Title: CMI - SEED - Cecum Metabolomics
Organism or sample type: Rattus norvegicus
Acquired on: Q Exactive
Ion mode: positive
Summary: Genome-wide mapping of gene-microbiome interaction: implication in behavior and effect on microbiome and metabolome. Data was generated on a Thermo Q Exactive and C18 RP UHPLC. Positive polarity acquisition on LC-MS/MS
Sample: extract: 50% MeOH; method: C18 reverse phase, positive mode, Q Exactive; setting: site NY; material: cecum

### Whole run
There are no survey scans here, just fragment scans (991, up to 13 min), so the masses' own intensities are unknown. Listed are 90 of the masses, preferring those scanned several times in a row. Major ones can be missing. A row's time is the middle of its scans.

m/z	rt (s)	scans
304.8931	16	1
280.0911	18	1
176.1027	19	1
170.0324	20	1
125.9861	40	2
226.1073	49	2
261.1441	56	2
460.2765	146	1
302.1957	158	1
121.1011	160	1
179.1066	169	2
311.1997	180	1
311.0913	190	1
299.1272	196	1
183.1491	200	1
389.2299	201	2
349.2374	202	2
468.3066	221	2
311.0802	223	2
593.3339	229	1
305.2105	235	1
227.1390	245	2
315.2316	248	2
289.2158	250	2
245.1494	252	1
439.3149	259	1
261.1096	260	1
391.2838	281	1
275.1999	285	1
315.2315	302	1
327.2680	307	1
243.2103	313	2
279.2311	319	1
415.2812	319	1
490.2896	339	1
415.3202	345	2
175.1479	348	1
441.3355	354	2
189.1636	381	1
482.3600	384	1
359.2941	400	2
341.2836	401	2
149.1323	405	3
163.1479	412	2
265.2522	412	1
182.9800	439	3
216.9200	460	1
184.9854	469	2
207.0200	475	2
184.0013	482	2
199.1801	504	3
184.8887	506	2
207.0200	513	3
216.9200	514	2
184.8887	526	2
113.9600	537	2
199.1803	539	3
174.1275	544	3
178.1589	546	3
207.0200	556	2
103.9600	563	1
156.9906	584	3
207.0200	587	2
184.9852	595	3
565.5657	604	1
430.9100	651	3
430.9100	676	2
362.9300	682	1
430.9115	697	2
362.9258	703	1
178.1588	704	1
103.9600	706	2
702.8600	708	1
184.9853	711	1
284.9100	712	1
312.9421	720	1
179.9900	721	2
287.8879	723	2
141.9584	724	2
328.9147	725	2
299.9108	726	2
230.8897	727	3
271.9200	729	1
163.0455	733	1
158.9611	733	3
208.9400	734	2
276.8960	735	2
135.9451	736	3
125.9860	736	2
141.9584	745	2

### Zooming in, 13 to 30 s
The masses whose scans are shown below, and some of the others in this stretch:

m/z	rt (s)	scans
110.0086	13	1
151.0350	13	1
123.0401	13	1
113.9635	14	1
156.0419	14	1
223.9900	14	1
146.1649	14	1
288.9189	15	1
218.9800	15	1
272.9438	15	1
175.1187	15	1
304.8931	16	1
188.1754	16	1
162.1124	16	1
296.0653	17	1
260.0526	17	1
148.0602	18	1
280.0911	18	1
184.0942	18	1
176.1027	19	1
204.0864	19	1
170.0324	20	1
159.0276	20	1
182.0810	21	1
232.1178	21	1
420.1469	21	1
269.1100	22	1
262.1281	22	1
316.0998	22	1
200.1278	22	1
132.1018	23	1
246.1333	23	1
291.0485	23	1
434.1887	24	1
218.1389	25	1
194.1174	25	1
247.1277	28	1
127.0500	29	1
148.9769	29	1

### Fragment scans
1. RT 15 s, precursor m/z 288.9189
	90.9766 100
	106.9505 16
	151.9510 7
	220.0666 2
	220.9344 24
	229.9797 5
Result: Likely inorganic or metal-containing ion.

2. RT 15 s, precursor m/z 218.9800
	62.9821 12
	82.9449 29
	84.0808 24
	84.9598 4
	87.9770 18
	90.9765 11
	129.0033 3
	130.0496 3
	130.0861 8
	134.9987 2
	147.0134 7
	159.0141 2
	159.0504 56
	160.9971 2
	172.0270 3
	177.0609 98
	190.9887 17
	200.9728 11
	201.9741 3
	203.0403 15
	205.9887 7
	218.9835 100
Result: Not annotated.

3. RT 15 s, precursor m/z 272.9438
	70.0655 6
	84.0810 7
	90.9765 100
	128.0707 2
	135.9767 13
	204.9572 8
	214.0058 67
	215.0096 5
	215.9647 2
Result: Fragments with one fitting formula: 70.0655 C4H8N+.

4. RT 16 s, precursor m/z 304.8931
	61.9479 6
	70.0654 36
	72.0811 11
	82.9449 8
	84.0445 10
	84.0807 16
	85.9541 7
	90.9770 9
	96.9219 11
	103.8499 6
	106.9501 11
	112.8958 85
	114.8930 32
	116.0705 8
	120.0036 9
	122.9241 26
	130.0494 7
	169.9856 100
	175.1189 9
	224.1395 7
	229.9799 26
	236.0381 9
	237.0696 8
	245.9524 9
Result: Likely inorganic or metal-containing ion.

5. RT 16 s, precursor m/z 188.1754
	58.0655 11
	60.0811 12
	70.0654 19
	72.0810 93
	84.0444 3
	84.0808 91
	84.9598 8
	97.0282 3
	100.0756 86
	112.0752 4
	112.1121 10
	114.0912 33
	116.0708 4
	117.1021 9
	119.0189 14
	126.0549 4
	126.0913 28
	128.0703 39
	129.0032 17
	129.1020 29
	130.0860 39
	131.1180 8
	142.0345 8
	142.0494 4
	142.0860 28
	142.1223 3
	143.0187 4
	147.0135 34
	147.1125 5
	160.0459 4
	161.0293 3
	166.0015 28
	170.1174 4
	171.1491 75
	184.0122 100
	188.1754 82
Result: Tentatively N1-Acetylspermidine, CC(=O)NCCCNCCCCN (C9H21N3O, [M+H]+). Likely class: Carboximidic acids and derivatives.
Peak assignments:
  188.1754 C9H22N3O+ (precursor)
  171.1491 C9H19N2O+ loss of NH3
  131.1180 C6H15N2O+ loss of C3H7N
  129.1020 C6H13N2O+ loss of C3H9N
  117.1021 C5H13N2O+ loss of C4H9N
  114.0912 C6H12NO+ loss of C3H10N2
  112.1121 C7H14N+ loss of C2H8N2O
  100.0756 C5H10NO+ loss of C4H12N2
  84.0808 C5H10N+
  72.0810 C4H10N+
  70.0654 C4H8N+
  60.0811 C3H10N+
  58.0655 C3H8N+
Chance of each structure for C9H21N3O [M+H]+:
  N1-Acetylspermidine, CC(=O)NCCCNCCCCN 0.63
  N8-Acetylspermidine, CC(=O)NCCCCNCCCN 0.05
  not listed 0.32

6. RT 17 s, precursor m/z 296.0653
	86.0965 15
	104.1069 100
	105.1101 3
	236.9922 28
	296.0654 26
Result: Likely Glycero-3-phosphocholine, C[N+](C)(C)CCOP(=O)([O-])OCC(O)CO (C8H20NO6P, [M+K]+). Likely class: Glycerophospholipids.
Peak assignments:
  296.0654 C8H20KNO6P+ (precursor)
  236.9922 C5H11KO6P+ (piece *CCOP(=O)([O-])OCC(O)CO)
  104.1069 C5H14NO+ choline
  86.0965 C5H12N+
Chance of each structure for C8H20NO6P [M+K]+:
  Glycero-3-phosphocholine, C[N+](C)(C)CCOP(=O)([O-])OCC(O)CO 0.87
  not listed 0.13

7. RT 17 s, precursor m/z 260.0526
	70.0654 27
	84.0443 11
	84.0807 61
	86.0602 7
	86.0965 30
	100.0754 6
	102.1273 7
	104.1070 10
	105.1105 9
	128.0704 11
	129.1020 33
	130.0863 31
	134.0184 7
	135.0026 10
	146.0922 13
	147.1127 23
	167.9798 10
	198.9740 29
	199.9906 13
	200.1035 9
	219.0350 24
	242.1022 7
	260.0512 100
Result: Composition C11H11NNaO5+; not identified further. This ion alone may not settle the call.

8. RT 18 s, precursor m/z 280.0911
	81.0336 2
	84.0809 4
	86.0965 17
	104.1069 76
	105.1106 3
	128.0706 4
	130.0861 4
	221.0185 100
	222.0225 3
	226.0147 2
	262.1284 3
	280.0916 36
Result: Appears at about the same time as scan 6, and the two masses fit one molecule, C8H20NO6P, as [M+K]+ there and [M+Na]+ here. C8H20NO6P, seen as [M+Na]+; assigned to Glycero-3-phosphocholine, C[N+](C)(C)CCOP(=O)([O-])OCC(O)CO. Likely class: Glycerophospholipids.
Peak assignments:
  280.0916 C8H20NNaO6P+ (precursor)
  221.0185 C5H11NaO6P+ (piece *CCOP(=O)([O-])OCC(O)CO)
  130.0861 C6H12NO2+
  104.1069 C5H14NO+ choline
  86.0965 C5H12N+
  84.0809 C5H10N+
Chance of each structure for C8H20NO6P [M+Na]+:
  Glycero-3-phosphocholine, C[N+](C)(C)CCOP(=O)([O-])OCC(O)CO 0.97
  not listed 0.03

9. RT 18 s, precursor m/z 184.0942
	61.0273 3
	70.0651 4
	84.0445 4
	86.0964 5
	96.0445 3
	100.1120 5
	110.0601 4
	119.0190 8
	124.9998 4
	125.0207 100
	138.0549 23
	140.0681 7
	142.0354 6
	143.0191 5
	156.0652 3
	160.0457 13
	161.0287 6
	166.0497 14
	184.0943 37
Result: Tentatively Carnitine, C[N+](C)(C)CC(O)CC(=O)O (C7H15NO3, [M+Na]+).
Peak assignments:
  184.0943 C7H15NNaO3+ (precursor)
  140.0681 C5H11NNaO2+ loss of C2H4O
  125.0207 C4H6NaO3+ loss of C3H9N
  110.0601 C6H8NO+
  100.1120 C6H14N+ loss of CHNaO3
  86.0964 C5H12N+ loss of C2H3NaO3
  84.0445 C4H6NO+
Chance of each structure for C7H16NO3 [M+Na]+:
  Carnitine, C[N+](C)(C)CC(O)CC(=O)O 0.67
  not listed 0.33

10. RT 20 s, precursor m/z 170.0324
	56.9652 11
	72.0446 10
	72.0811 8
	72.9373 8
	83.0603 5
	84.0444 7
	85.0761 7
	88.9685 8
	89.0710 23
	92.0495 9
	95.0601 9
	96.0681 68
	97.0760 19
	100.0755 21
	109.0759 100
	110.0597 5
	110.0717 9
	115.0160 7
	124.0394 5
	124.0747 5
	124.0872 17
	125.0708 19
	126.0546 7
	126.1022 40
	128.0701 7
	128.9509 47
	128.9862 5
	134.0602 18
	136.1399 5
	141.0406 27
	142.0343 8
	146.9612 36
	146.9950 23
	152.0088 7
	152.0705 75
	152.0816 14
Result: Likely inorganic or metal-containing ion. This scan alone may not settle the call.

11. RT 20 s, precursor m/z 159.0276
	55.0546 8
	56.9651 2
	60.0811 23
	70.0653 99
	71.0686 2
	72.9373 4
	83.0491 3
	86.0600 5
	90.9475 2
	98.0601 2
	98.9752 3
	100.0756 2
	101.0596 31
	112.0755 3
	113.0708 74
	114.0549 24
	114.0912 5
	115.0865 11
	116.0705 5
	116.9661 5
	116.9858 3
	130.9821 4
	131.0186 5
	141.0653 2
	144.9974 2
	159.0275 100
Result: Ion formula probably C5H4N4NaO+. May be an in-source fragment. Much of the strong signal is not assigned to this ion.

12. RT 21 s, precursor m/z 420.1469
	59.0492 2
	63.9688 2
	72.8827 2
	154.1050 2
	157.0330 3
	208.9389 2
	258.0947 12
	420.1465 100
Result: C15H27NNaO11+; most likely C15H27NO11 as [M+Na]+. No structure assigned. This scan alone may not settle the call.
Peak assignments:
  420.1465 C15H27NNaO11+ (precursor)
  258.0947 C9H17NNaO6+
  59.0492 C3H7O+

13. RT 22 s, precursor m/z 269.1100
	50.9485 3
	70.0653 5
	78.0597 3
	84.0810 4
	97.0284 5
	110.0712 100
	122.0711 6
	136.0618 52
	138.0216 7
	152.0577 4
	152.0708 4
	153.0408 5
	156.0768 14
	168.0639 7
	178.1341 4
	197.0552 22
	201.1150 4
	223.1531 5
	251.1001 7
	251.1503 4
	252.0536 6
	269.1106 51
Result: Ion formula probably C10H18N2NaO5+. This ion alone may not settle the call.

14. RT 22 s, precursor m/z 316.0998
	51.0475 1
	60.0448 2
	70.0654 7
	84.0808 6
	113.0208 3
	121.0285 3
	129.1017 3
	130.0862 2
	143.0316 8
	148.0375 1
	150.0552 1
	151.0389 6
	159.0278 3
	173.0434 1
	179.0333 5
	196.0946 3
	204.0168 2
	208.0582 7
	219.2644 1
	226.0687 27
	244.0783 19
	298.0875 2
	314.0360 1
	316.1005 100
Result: Tentatively N-Acetylmuramic Acid, CC(=O)NC1C(O)OC(CO)C(O)C1OC(C)C(=O)O (C11H19NO8, [M+Na]+). Likely class: Organooxygen compounds.
Peak assignments:
  316.1005 C11H19NNaO8+ (precursor)
  244.0783 C8H15NNaO6+ loss of C3H4O2
  226.0687 C8H13NNaO5+ loss of C3H6O3
  208.0582 C8H11NNaO4+
  196.0946 C8H15NNaO3+
  179.0333 C9H7O4+
  173.0434 C7H9O5+
  159.0278 C6H7O5+
  151.0389 C8H7O3+
  150.0552 C8H8NO2+
  148.0375 C6H7NNaO2+
  143.0316 C4H8NaO4+
  130.0862 C6H12NO2+
  121.0285 C7H5O2+
  113.0208 C3H6NaO3+
  84.0808 C5H10N+
  70.0654 C4H8N+
  60.0448 C2H6NO+
Chance of each structure for C11H19NO8 [M+Na]+:
  N-Acetylmuramic Acid, CC(=O)NC1C(O)OC(CO)C(O)C1OC(C)C(=O)O 0.74
  not listed 0.26

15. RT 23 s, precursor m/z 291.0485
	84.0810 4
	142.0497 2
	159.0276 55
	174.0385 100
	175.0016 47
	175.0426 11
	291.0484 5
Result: Ranked ion formulas (unconfirmed): C8H12N4O6P+, score 0.40.

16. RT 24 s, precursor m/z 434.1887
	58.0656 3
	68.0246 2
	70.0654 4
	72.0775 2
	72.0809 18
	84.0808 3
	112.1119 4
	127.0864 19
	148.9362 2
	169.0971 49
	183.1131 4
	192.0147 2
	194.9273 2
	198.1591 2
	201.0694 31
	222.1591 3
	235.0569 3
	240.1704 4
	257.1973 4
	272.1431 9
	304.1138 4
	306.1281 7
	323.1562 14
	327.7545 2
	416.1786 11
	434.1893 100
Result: C17H32N5O4S2+; most likely C17H31N5O4S2 as [M+H]+. No structure assigned.
Peak assignments:
  434.1893 C17H32N5O4S2+ (precursor)
  416.1786 C17H30N5O3S2+ loss of H2O
  323.1562 C12H27N4O2S2+
  304.1138 C12H22N3O2S2+
  272.1431 C12H22N3O2S+
  257.1973 C12H25N4O2+
  240.1704 C12H22N3O2+
  222.1591 C12H20N3O+
  198.1591 C10H20N3O+
  183.1131 C9H15N2O2+
  169.0971 C8H13N2O2+
  148.9362 C3HO3S2+
  127.0864 C6H11N2O+
  112.1119 C7H14N+
  84.0808 C5H10N+
  72.0809 C4H10N+
  70.0654 C4H8N+
  58.0656 C3H8N+

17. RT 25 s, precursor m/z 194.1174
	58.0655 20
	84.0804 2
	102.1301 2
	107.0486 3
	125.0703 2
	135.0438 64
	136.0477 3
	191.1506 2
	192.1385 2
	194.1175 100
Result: Tentatively (4-carboxyphenyl)methyl-trimethylazanium, C[N+](C)(C)Cc1ccc(C(=O)O)cc1 (C11H16NO2, [M]+).
Peak assignments:
  194.1175 C11H16NO2+ (precursor)
  135.0438 C8H7O2+ loss of C3H9N
  107.0486 C7H7O+ loss of C4H9NO
  58.0655 C3H8N+
Chance of each structure for C11H16NO2 [M]+:
  (4-carboxyphenyl)methyl-trimethylazanium, C[N+](C)(C)Cc1ccc(C(=O)O)cc1 0.57
  (3-carboxyphenyl)methyl-trimethylazanium, C[N+](C)(C)Cc1cccc(C(=O)O)c1 0.06
  not listed 0.37

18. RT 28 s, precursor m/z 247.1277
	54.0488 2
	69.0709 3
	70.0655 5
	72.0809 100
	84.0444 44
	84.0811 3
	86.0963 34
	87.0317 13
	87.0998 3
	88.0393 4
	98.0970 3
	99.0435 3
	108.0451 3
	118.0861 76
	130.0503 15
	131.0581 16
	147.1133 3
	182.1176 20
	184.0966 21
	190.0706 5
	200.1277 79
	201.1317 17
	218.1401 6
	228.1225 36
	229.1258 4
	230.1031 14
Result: C10H19N2O5+; most likely C10H18N2O5 as [M+H]+. No structure assigned. Likely class: Carboxylic acids and derivatives.
Peak assignments:
  230.1031 C10H16NO5+ loss of NH3
  190.0706 C7H12NO5+ loss of C3H7N
  184.0966 C9H14NO3+ loss of CH5NO2
  130.0503 C5H8NO3+
  118.0861 C5H12NO2+
  88.0393 C3H6NO2+
  86.0963 C5H12N+
  84.0444 C4H6NO+
  72.0809 C4H10N+
  70.0655 C4H8N+
Chance of each structure for C10H18N2O5 [M+H]+:
  gamma-glutamylvaline, CC(C)C(NC(=O)CCC(N)C(=O)O)C(=O)O 0.44
  2-amino-5-[[(1S)-1-carboxybutyl]amino]-5-oxopentanoic acid, CCCC(NC(=O)CCC(N)C(=O)O)C(=O)O 0.09
  H-glu-val-oh, CC(C)C(NC(=O)C(N)CCC(=O)O)C(=O)O 0.03
  not listed 0.44

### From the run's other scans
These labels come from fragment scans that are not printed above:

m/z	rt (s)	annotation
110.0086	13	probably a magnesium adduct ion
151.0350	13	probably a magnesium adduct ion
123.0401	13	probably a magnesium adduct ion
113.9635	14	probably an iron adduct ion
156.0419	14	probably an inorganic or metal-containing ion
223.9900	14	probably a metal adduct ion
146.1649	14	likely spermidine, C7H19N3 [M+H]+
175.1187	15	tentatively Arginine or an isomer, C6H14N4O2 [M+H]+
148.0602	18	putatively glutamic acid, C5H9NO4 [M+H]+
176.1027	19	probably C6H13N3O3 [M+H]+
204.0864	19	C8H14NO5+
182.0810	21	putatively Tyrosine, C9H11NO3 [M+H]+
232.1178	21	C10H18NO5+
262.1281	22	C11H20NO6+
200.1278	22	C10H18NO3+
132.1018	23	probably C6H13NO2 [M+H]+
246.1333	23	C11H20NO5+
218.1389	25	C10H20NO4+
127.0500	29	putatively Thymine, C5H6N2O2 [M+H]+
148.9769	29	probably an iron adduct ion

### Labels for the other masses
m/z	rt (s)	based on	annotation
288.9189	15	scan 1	probably an inorganic or metal-containing ion
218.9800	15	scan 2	no label
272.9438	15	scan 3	no label
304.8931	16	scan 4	probably an inorganic or metal-containing ion
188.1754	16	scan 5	tentatively N1-Acetylspermidine, C9H21N3O [M+H]+
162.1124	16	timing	probably [M+H]+ of the molecule that gives 184.0942 (tentatively Carnitine)
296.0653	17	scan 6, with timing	probably [M+K]+ of the molecule that gives 280.0911 (Glycero-3-phosphocholine)
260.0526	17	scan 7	probably C11H11NNaO5+
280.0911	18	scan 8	Glycero-3-phosphocholine, C8H20NO6P [M+Na]+
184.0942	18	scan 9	tentatively Carnitine, C7H15NO3 [M+Na]+
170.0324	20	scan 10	probably an inorganic or metal-containing ion
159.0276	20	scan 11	tentatively C5H4N4NaO+ (the spectrum may be mixed)
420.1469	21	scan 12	probably C15H27NO11 [M+Na]+
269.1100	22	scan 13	tentatively C10H18N2NaO5+
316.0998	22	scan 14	tentatively N-Acetylmuramic Acid, C11H19NO8 [M+Na]+
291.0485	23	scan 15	no label
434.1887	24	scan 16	probably C17H31N5O4S2 [M+H]+
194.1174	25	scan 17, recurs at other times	tentatively (4-carboxyphenyl)methyl-trimethylazanium, C11H16NO2 [M]+, usually a lab contaminant (perhaps background, or a peak's tail)
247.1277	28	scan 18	probably C10H18N2O5 [M+H]+

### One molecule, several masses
- At 18 s, 2 masses probably come from one molecule, Glycero-3-phosphocholine (C8H20NO6P): 280.0911 [M+Na]+ and 296.0653 [M+K]+.
- At 18 s, 2 masses probably come from one molecule, tentatively Carnitine (C7H15NO3): 184.0942 [M+Na]+ and 162.1124 [M+H]+.